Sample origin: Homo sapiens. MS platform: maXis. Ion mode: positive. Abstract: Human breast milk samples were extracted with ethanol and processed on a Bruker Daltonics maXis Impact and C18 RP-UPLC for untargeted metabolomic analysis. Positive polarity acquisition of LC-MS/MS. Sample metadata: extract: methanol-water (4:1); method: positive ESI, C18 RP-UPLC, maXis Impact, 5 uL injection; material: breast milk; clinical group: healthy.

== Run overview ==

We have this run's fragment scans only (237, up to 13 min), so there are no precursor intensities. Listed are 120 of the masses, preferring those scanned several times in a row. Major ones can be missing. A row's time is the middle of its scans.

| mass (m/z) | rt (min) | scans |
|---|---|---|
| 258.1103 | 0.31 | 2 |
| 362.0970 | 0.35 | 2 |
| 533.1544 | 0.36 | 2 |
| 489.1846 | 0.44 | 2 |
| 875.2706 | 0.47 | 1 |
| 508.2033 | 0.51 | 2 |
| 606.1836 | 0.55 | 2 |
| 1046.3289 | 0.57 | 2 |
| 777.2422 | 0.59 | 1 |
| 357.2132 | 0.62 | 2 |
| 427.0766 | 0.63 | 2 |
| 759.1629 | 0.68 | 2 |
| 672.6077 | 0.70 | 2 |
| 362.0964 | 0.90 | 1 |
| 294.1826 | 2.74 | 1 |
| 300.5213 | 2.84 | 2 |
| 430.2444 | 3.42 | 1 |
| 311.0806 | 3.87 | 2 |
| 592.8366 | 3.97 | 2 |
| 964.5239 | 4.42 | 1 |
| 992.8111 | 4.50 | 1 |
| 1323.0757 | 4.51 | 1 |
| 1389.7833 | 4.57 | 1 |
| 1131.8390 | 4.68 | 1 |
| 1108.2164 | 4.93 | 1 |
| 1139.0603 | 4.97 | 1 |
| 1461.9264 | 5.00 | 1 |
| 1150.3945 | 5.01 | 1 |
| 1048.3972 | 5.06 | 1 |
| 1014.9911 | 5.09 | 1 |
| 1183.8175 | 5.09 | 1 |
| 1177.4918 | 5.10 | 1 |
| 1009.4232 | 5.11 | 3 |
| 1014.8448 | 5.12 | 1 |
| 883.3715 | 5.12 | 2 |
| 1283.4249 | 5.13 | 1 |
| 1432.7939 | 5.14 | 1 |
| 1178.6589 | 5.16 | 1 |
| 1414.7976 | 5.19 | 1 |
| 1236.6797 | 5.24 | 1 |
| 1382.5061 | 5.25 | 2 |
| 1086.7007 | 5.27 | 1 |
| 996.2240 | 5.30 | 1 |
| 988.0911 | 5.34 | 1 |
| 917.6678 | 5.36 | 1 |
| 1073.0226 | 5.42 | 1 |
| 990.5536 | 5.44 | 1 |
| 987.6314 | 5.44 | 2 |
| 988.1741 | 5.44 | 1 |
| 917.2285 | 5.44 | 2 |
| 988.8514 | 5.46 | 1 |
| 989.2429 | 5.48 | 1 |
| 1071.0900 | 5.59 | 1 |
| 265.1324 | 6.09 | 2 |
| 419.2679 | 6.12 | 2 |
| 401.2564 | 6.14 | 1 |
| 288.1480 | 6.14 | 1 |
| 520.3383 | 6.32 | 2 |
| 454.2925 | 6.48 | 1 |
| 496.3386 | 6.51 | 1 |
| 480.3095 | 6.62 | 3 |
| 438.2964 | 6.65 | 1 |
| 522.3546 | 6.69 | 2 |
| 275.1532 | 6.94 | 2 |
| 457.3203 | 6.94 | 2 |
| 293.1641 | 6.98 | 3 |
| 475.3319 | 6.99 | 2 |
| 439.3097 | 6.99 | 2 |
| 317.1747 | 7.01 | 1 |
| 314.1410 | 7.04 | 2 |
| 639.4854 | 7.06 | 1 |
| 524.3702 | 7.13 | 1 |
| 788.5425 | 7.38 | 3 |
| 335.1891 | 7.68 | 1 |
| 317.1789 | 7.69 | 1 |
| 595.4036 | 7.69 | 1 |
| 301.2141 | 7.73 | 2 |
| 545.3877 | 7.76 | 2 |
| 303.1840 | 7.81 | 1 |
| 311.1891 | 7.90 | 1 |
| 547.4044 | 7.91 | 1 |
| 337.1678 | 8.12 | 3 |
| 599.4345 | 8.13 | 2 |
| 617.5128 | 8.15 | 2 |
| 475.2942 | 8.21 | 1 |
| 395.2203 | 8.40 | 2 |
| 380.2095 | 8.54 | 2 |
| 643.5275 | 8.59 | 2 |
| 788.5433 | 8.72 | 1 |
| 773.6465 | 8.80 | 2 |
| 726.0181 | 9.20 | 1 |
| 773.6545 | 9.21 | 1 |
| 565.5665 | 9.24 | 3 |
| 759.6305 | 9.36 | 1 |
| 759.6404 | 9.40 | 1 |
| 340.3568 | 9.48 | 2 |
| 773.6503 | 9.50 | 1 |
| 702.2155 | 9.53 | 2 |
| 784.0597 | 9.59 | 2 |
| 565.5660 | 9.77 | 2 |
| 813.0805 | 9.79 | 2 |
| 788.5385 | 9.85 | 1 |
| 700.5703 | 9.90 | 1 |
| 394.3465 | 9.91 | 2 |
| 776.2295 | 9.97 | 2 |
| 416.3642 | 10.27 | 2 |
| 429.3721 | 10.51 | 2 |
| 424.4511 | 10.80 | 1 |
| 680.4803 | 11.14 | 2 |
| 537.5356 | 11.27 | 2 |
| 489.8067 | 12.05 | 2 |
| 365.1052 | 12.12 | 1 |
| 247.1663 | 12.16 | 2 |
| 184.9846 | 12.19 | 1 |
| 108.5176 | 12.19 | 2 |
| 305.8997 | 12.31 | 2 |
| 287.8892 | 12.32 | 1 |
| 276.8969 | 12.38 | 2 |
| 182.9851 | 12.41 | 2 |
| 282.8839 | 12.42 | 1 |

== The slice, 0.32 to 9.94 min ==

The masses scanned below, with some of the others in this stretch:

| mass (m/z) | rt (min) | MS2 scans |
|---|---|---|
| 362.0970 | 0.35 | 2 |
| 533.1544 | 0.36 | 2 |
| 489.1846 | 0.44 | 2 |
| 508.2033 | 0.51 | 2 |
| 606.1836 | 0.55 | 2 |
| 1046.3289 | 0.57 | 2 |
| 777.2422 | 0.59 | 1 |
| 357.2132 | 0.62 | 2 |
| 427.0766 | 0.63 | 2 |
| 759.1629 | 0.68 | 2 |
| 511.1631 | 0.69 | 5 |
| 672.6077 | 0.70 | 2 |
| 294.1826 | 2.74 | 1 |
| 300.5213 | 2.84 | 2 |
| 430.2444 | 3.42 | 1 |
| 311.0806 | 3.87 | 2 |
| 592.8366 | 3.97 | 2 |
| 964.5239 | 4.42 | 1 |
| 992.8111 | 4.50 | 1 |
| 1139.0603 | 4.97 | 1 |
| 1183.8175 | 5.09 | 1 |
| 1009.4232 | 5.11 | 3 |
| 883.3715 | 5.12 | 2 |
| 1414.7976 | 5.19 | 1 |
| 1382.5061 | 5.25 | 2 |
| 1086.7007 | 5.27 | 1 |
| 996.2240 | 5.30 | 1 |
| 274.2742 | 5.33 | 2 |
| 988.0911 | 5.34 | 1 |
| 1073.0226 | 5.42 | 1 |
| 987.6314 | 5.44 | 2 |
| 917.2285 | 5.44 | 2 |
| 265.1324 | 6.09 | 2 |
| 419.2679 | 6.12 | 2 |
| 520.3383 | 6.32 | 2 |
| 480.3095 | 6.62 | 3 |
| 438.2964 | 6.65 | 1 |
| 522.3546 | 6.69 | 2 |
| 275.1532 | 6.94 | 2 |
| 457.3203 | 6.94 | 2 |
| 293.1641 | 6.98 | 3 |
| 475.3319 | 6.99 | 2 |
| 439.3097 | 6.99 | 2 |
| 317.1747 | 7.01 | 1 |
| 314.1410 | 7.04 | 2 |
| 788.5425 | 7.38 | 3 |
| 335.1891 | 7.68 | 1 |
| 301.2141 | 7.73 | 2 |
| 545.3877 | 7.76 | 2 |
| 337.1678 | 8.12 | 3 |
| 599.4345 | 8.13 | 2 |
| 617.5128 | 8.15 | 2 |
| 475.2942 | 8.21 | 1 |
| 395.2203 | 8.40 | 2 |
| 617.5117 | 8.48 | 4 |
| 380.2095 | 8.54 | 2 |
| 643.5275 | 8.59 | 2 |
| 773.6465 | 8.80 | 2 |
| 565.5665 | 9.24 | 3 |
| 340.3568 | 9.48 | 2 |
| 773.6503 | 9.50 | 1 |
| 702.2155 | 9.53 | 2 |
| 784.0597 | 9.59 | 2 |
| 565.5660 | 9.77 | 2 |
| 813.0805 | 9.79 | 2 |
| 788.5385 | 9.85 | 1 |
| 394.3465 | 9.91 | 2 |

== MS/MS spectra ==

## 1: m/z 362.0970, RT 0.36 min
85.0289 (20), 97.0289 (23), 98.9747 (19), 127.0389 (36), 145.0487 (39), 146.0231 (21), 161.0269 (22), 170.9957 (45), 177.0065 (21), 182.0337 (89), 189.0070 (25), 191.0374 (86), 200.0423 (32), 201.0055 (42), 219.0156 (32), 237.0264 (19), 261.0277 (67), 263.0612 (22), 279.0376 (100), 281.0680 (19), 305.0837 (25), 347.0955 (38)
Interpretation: Losses from the precursor: C6H12O6 to 182.0337. Low-mass fragments fit 127.0389 C6H7O3+, 97.0289 C5H5O2+, 85.0289 C4H5O2+. No formula scored well. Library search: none.

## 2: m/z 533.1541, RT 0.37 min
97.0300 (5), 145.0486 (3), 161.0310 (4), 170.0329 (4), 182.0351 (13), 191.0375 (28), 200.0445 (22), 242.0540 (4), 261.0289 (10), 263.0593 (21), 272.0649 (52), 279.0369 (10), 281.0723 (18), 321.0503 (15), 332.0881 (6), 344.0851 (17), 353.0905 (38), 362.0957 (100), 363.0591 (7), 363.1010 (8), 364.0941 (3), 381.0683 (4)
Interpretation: Losses from the precursor: C6H12O6 to 353.0905. Tentative formulas, best first: C20H29N4O11S+ 0.13. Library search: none.

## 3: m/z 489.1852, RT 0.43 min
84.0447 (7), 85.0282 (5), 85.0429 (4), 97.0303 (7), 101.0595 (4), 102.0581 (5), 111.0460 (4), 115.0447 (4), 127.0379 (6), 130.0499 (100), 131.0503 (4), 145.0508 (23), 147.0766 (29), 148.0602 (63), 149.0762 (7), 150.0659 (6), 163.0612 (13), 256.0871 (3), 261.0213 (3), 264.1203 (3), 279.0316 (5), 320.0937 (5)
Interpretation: Low-mass fragments fit 147.0766 C5H11N2O3+, 130.0499 C5H8NO3+, 85.0282 C4H5O2+, 84.0447 C4H6NO+. No formula scored well. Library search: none.

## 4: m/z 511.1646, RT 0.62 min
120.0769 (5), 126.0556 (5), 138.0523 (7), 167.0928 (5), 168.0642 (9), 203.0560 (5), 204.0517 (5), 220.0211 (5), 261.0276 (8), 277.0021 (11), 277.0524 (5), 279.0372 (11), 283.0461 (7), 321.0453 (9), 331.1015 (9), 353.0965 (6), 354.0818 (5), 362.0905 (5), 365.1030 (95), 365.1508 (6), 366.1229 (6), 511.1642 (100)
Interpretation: The ion is C18H32NaO15+. This scan alone may not settle the call.

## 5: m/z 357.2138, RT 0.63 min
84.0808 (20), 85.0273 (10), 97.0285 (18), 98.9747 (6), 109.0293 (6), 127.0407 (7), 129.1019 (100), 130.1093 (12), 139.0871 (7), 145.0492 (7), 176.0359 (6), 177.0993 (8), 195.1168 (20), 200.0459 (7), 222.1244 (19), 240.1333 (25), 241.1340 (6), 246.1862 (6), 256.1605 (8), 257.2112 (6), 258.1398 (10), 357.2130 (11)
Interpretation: Likely formula C16H28N4O5 ([M+H]+, ion C16H29N4O5+). This scan alone may not settle the call. (p = 0.71).
Fragment ions: m/z 357.2130 precursor; m/z 240.1333 C11H18N3O3+; m/z 222.1244 C11H16N3O2+; m/z 145.0492 C6H9O4+; m/z 139.0871 C7H11N2O+; m/z 129.1019 C6H13N2O+; m/z 109.0293 C6H5O2+; m/z 97.0285 C5H5O2+; m/z 84.0808 C5H10N+

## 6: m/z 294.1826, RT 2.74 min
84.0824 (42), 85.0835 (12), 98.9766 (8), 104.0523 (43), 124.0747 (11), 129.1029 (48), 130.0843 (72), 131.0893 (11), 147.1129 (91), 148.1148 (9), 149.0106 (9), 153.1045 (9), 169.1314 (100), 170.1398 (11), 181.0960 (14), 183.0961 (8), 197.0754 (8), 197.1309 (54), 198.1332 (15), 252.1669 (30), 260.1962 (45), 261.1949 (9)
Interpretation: Low-mass fragments fit 147.1129 C6H15N2O2+, 129.1029 C6H13N2O+. No formula scored well. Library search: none.

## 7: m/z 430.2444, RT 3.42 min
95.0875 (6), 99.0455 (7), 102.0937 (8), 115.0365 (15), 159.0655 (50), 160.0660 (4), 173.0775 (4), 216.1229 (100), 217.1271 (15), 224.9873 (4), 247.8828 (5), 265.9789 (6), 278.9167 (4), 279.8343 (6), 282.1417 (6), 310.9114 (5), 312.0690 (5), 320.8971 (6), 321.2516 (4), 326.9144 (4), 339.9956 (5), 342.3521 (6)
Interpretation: Best ion formula, uncertain: C21H36NO8+. This scan alone may not settle the call. (p = 0.80).
Fragment ions: m/z 216.1229 C10H18NO4+; m/z 159.0655 C7H11O4+

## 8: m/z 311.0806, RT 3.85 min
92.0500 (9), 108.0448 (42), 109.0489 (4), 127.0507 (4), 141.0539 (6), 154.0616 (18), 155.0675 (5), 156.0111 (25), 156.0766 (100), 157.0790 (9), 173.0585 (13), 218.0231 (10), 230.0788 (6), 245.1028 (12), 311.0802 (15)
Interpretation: [M+H]+ of C12H14N4O4S, probably Sulfadimethoxine, COc1cc(NS(=O)(=O)c2ccc(N)cc2)nc(OC)n1. (p = 0.78).
Chance of each structure for C12H14N4O4S [M+H]+: 0.78 Sulfadimethoxine, COc1cc(NS(=O)(=O)c2ccc(N)cc2)nc(OC)n1; 0.09 sulphamoprine, COc1cc(OC)nc(NS(=O)(=O)c2ccc(N)cc2)n1; 0.05 Sulfadoxine, COc1ncnc(NS(=O)(=O)c2ccc(N)cc2)c1OC; 0.08 something else
Fragment ions: m/z 311.0802 precursor; m/z 245.1028 C12H13N4O2+ loss of H2O2S; m/z 218.0231 C6H8N3O4S+ from *S(=O)(=O)Nc1cc(OC)nc(OC)n1; m/z 173.0585 C9H7N3O+•; m/z 156.0766 C6H10N3O2+ from *Nc1cc(OC)nc(OC)n1; m/z 156.0111 C6H6NO2S+ from *S(=O)(=O)c1ccc(N)cc1; m/z 154.0616 C6H8N3O2+ from *Nc1cc(OC)nc(OC)n1; m/z 141.0539 C7H9O3+; m/z 108.0448 C6H6NO+; m/z 92.0500 C6H6N+ from *c1ccc(N)cc1

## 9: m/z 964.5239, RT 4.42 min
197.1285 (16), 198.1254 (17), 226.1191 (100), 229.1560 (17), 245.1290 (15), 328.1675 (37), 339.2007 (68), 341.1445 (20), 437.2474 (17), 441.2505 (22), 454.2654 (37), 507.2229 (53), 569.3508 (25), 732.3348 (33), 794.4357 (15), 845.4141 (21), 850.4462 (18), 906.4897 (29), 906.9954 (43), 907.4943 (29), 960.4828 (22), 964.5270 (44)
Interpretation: No formula scored well. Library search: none.

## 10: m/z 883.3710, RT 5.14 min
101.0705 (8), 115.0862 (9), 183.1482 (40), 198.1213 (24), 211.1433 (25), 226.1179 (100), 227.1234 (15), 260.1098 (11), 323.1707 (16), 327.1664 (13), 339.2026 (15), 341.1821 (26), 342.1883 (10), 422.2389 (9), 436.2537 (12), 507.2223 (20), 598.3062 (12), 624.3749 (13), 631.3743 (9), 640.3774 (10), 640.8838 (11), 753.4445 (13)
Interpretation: Low-mass fragments fit 115.0862 C5H11N2O+, 101.0705 C4H9N2O+. No formula scored well. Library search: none.

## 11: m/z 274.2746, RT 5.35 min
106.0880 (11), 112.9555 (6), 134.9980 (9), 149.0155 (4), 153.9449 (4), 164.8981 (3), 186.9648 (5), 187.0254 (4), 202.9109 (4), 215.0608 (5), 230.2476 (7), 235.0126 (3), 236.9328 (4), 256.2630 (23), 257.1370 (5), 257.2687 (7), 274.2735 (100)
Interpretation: Best ion formula, uncertain: C16H36NO2+.

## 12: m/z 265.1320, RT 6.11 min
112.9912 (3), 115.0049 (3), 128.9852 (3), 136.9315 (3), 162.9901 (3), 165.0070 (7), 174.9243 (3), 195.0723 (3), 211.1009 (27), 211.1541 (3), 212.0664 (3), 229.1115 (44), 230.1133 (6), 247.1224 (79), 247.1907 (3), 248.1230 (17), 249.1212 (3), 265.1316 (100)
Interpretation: Losses from the precursor: H2O to 247.1224, 2 H2O to 229.1115, 3 H2O to 211.1009. No formula scored well. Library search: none.

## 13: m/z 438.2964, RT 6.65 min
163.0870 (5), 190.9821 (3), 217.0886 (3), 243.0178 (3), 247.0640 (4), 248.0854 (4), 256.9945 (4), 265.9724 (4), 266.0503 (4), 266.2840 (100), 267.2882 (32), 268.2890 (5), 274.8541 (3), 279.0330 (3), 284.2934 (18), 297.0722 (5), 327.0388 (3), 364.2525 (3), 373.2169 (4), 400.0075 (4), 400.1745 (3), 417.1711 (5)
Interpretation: Probably LPE O-16:1, C21H44NO6P, as [M+H]+. This scan alone may not settle the call. (p = 0.71).
Fragment ions: m/z 284.2934 C18H38NO+; m/z 266.2840 C18H36N+

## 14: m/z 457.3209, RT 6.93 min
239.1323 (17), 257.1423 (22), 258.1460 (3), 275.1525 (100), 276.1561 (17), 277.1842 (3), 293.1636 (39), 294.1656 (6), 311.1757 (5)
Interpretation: Tentative formulas, best first: C23H45N4O3S+ 0.20. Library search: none.

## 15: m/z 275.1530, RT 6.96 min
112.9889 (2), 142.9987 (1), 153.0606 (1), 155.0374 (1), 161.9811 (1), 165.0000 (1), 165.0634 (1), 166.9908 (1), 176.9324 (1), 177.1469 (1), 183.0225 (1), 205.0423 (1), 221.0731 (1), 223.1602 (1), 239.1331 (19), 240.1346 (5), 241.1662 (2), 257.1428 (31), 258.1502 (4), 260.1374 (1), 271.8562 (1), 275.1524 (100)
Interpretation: Losses from the precursor: H2O to 257.1428, 2 H2O to 239.1331. No formula scored well. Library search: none.

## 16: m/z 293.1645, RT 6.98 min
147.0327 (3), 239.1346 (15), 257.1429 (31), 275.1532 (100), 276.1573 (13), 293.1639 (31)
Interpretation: Losses from the precursor: H2O to 275.1532, 2 H2O to 257.1429. No formula scored well. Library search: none.

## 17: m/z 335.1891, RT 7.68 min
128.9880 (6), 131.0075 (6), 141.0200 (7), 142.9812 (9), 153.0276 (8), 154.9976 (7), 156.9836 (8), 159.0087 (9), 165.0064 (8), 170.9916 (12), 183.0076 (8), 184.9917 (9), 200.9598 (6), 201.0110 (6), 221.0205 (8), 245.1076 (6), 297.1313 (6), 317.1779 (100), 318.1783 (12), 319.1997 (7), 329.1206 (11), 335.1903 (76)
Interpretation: Losses from the precursor: H2O to 317.1779. No formula scored well. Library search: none.

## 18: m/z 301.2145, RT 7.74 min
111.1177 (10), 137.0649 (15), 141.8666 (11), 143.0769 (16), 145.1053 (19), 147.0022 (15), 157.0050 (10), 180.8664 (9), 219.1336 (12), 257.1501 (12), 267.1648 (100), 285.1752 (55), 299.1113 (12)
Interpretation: Best ion formula, uncertain: C20H29O2+. This scan alone may not settle the call. Some main peaks are unassigned, so the spectrum may be mixed.

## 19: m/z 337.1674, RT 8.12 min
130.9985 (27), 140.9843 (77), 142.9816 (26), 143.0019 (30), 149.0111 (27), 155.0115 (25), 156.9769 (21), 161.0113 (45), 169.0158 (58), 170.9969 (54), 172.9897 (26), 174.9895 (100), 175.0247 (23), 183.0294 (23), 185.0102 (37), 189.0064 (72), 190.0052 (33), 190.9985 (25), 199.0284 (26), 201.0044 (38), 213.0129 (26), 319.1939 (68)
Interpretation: Reads as metal adduct ion. This scan alone may not settle the call. (p = 0.70)

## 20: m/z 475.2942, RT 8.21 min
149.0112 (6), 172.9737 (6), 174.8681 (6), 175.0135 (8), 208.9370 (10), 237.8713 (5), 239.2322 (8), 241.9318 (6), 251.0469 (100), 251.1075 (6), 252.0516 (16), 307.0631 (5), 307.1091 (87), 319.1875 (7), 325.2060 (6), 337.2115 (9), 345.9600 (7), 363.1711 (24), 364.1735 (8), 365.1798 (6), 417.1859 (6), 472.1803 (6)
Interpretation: Likely formula C28H43O4P ([M+H]+, ion C28H44O4P+). (p = 0.81). Class: Organic phosphoric acids and derivatives. This scan alone may not settle the call.
Chance of each structure for C28H43O4P [M+H]+: 0.47 bis(2,4-ditert-butylphenyl) hydrogen phosphate, CC(C)(C)c1ccc(OP(=O)(O)Oc2ccc(C(C)(C)C)cc2C(C)(C)C)c(C(C)(C)C)c1; 0.53 something else
Fragment ions: m/z 363.1711 C20H28O4P+; m/z 307.1091 C16H20O4P+; m/z 251.0469 C12H12O4P+

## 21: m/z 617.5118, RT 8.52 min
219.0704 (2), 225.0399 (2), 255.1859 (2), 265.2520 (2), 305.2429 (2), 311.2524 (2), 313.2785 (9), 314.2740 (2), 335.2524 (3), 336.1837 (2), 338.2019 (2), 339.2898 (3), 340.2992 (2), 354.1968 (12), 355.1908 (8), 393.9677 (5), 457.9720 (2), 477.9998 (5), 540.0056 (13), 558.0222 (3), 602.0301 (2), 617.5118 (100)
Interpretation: The ion is C37H70NaO5+. This scan alone may not settle the call.

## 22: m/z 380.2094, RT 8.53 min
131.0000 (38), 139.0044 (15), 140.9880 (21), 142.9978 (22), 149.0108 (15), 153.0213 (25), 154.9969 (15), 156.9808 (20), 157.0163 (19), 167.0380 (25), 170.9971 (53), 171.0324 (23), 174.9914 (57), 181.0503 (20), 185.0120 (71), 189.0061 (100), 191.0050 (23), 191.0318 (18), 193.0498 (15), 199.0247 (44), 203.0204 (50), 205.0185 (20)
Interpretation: Reads as metal adduct ion. (p = 0.60)

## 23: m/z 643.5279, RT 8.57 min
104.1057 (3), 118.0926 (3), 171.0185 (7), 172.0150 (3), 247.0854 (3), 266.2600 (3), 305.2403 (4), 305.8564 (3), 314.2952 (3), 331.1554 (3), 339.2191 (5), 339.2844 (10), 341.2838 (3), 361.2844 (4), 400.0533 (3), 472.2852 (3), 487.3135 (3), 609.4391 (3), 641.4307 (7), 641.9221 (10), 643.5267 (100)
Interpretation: Best ion formula, uncertain: C39H72NaO5+. This scan alone may not settle the call.

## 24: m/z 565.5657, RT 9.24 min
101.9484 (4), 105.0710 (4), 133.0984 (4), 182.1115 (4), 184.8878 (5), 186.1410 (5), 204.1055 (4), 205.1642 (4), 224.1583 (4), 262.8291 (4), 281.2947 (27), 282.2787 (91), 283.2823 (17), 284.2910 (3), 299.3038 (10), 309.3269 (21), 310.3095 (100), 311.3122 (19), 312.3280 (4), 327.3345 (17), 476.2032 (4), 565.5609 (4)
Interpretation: [M+H]+ of C36H72N2O2; probably N-[2-(hexadecanoylamino)ethyl]octadecanamide, CCCCCCCCCCCCCCCCCC(=O)NCCNC(=O)CCCCCCCCCCCCCCC or a near isomer. This scan alone may not settle the call. (p = 0.74).
Fragment ions: m/z 565.5609 precursor; m/z 310.3095 C20H40NO+; m/z 309.3269 C20H41N2+; m/z 282.2787 C18H36NO+; m/z 281.2947 C18H37N2+

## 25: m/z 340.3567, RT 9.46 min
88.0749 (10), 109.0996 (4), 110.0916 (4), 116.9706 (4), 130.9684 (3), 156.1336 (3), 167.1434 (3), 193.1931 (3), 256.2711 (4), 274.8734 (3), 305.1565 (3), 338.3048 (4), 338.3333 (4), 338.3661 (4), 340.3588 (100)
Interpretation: Best ion formula, uncertain: C22H46NO+. This scan alone may not settle the call.

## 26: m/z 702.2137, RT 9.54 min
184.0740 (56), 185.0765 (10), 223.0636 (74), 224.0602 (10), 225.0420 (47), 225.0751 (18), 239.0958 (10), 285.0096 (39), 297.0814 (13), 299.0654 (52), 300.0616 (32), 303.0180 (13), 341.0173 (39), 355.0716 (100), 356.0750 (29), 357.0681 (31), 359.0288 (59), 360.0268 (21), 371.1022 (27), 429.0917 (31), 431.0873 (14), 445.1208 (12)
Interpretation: Reads as siloxane background ion. (p = 0.95)

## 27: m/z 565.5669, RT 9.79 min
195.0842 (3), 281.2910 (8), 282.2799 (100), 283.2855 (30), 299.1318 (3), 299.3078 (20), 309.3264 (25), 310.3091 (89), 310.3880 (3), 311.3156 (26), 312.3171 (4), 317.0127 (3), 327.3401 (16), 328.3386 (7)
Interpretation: [M+H]+ of C36H72N2O2; probably N-[2-(hexadecanoylamino)ethyl]octadecanamide, CCCCCCCCCCCCCCCCCC(=O)NCCNC(=O)CCCCCCCCCCCCCCC or a near isomer. (p = 0.73).
Fragment ions: m/z 310.3091 C20H40NO+; m/z 309.3264 C20H41N2+; m/z 282.2799 C18H36NO+

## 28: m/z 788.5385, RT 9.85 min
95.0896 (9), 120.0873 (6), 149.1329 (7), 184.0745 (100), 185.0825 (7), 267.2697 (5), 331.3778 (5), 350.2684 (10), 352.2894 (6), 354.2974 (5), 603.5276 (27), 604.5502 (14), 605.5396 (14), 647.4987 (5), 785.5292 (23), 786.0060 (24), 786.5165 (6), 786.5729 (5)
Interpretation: The ion is C42H79NO10P+. This scan alone may not settle the call.

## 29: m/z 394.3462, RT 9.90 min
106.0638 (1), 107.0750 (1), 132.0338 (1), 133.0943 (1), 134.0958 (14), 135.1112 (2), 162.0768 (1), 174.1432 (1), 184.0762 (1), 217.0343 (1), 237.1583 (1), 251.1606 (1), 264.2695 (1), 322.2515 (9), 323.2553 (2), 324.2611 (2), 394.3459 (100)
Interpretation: Likely formula C28H43N ([M+H]+, ion C28H44N+). (p = 0.76). Class: Benzene and substituted derivatives. This scan alone may not settle the call.
Fragment ions: m/z 394.3459 precursor; m/z 322.2515 C23H32N+ loss of C5H12; m/z 264.2695 C18H34N+; m/z 134.0958 C9H12N+

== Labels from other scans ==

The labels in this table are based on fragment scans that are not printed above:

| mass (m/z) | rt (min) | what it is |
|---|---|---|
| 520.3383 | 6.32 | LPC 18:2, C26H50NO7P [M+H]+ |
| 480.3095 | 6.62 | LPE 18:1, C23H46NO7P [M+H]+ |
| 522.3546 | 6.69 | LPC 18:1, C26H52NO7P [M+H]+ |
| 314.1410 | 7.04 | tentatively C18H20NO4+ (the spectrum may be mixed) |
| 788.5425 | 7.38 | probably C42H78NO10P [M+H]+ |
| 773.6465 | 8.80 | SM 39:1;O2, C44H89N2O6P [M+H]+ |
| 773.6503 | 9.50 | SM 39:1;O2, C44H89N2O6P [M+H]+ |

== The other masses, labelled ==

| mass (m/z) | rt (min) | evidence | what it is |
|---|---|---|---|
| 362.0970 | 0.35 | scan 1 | unlabelled |
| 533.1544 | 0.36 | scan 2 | unlabelled |
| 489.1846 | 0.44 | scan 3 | unlabelled |
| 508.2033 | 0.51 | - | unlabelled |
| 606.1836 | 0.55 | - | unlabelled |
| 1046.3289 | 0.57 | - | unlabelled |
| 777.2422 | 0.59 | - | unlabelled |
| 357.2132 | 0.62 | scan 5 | probably C16H28N4O5 [M+H]+ |
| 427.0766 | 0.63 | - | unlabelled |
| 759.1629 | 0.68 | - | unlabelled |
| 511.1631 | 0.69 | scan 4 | probably C18H32NaO15+ |
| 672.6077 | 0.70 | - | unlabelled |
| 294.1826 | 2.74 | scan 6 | unlabelled |
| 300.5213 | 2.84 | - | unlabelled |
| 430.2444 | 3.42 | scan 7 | tentatively C21H36NO8+ |
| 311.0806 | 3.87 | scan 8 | likely Sulfadimethoxine, C12H14N4O4S [M+H]+, often an added standard |
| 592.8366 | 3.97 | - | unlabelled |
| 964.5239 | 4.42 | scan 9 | unlabelled |
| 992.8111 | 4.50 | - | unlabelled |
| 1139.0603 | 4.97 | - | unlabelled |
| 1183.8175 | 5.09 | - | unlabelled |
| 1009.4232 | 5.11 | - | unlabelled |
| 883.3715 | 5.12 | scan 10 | unlabelled |
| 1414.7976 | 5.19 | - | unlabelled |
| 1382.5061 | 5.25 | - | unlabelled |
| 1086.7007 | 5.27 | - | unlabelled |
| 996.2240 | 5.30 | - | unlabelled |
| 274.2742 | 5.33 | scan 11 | tentatively C16H36NO2+ |
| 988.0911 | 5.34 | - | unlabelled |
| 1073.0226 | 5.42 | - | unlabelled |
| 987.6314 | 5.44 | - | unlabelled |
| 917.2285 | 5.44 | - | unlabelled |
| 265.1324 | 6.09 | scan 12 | unlabelled |
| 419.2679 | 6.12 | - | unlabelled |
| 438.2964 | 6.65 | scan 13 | likely LPE O-16:1, C21H44NO6P [M+H]+ |
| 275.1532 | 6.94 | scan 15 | unlabelled |
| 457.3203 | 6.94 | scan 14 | unlabelled |
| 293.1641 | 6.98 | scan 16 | unlabelled |
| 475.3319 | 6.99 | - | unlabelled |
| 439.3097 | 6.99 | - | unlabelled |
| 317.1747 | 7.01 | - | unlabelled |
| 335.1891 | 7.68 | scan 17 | unlabelled |
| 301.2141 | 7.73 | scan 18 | tentatively C20H29O2+ (the spectrum may be mixed) |
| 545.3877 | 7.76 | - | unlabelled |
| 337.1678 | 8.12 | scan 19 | probably a metal adduct ion |
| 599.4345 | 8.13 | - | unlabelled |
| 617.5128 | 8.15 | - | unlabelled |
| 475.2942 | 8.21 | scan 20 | probably C28H43O4P [M+H]+ |
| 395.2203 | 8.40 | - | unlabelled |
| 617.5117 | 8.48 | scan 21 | probably C37H70NaO5+ |
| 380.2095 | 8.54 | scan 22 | probably a metal adduct ion |
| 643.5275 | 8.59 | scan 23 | tentatively C39H72NaO5+ |
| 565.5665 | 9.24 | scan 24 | likely N-[2-(hexadecanoylamino)ethyl]octadecanamide or an isomer, C36H72N2O2 [M+H]+, usually a lab contaminant |
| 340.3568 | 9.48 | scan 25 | tentatively C22H46NO+ |
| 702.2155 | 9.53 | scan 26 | probably a siloxane background ion |
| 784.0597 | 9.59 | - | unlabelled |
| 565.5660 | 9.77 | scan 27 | likely N-[2-(hexadecanoylamino)ethyl]octadecanamide or an isomer, C36H72N2O2 [M+H]+, usually a lab contaminant |
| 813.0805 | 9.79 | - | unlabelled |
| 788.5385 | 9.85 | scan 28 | probably C42H79NO10P+ |
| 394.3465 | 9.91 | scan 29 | probably C28H43N [M+H]+ |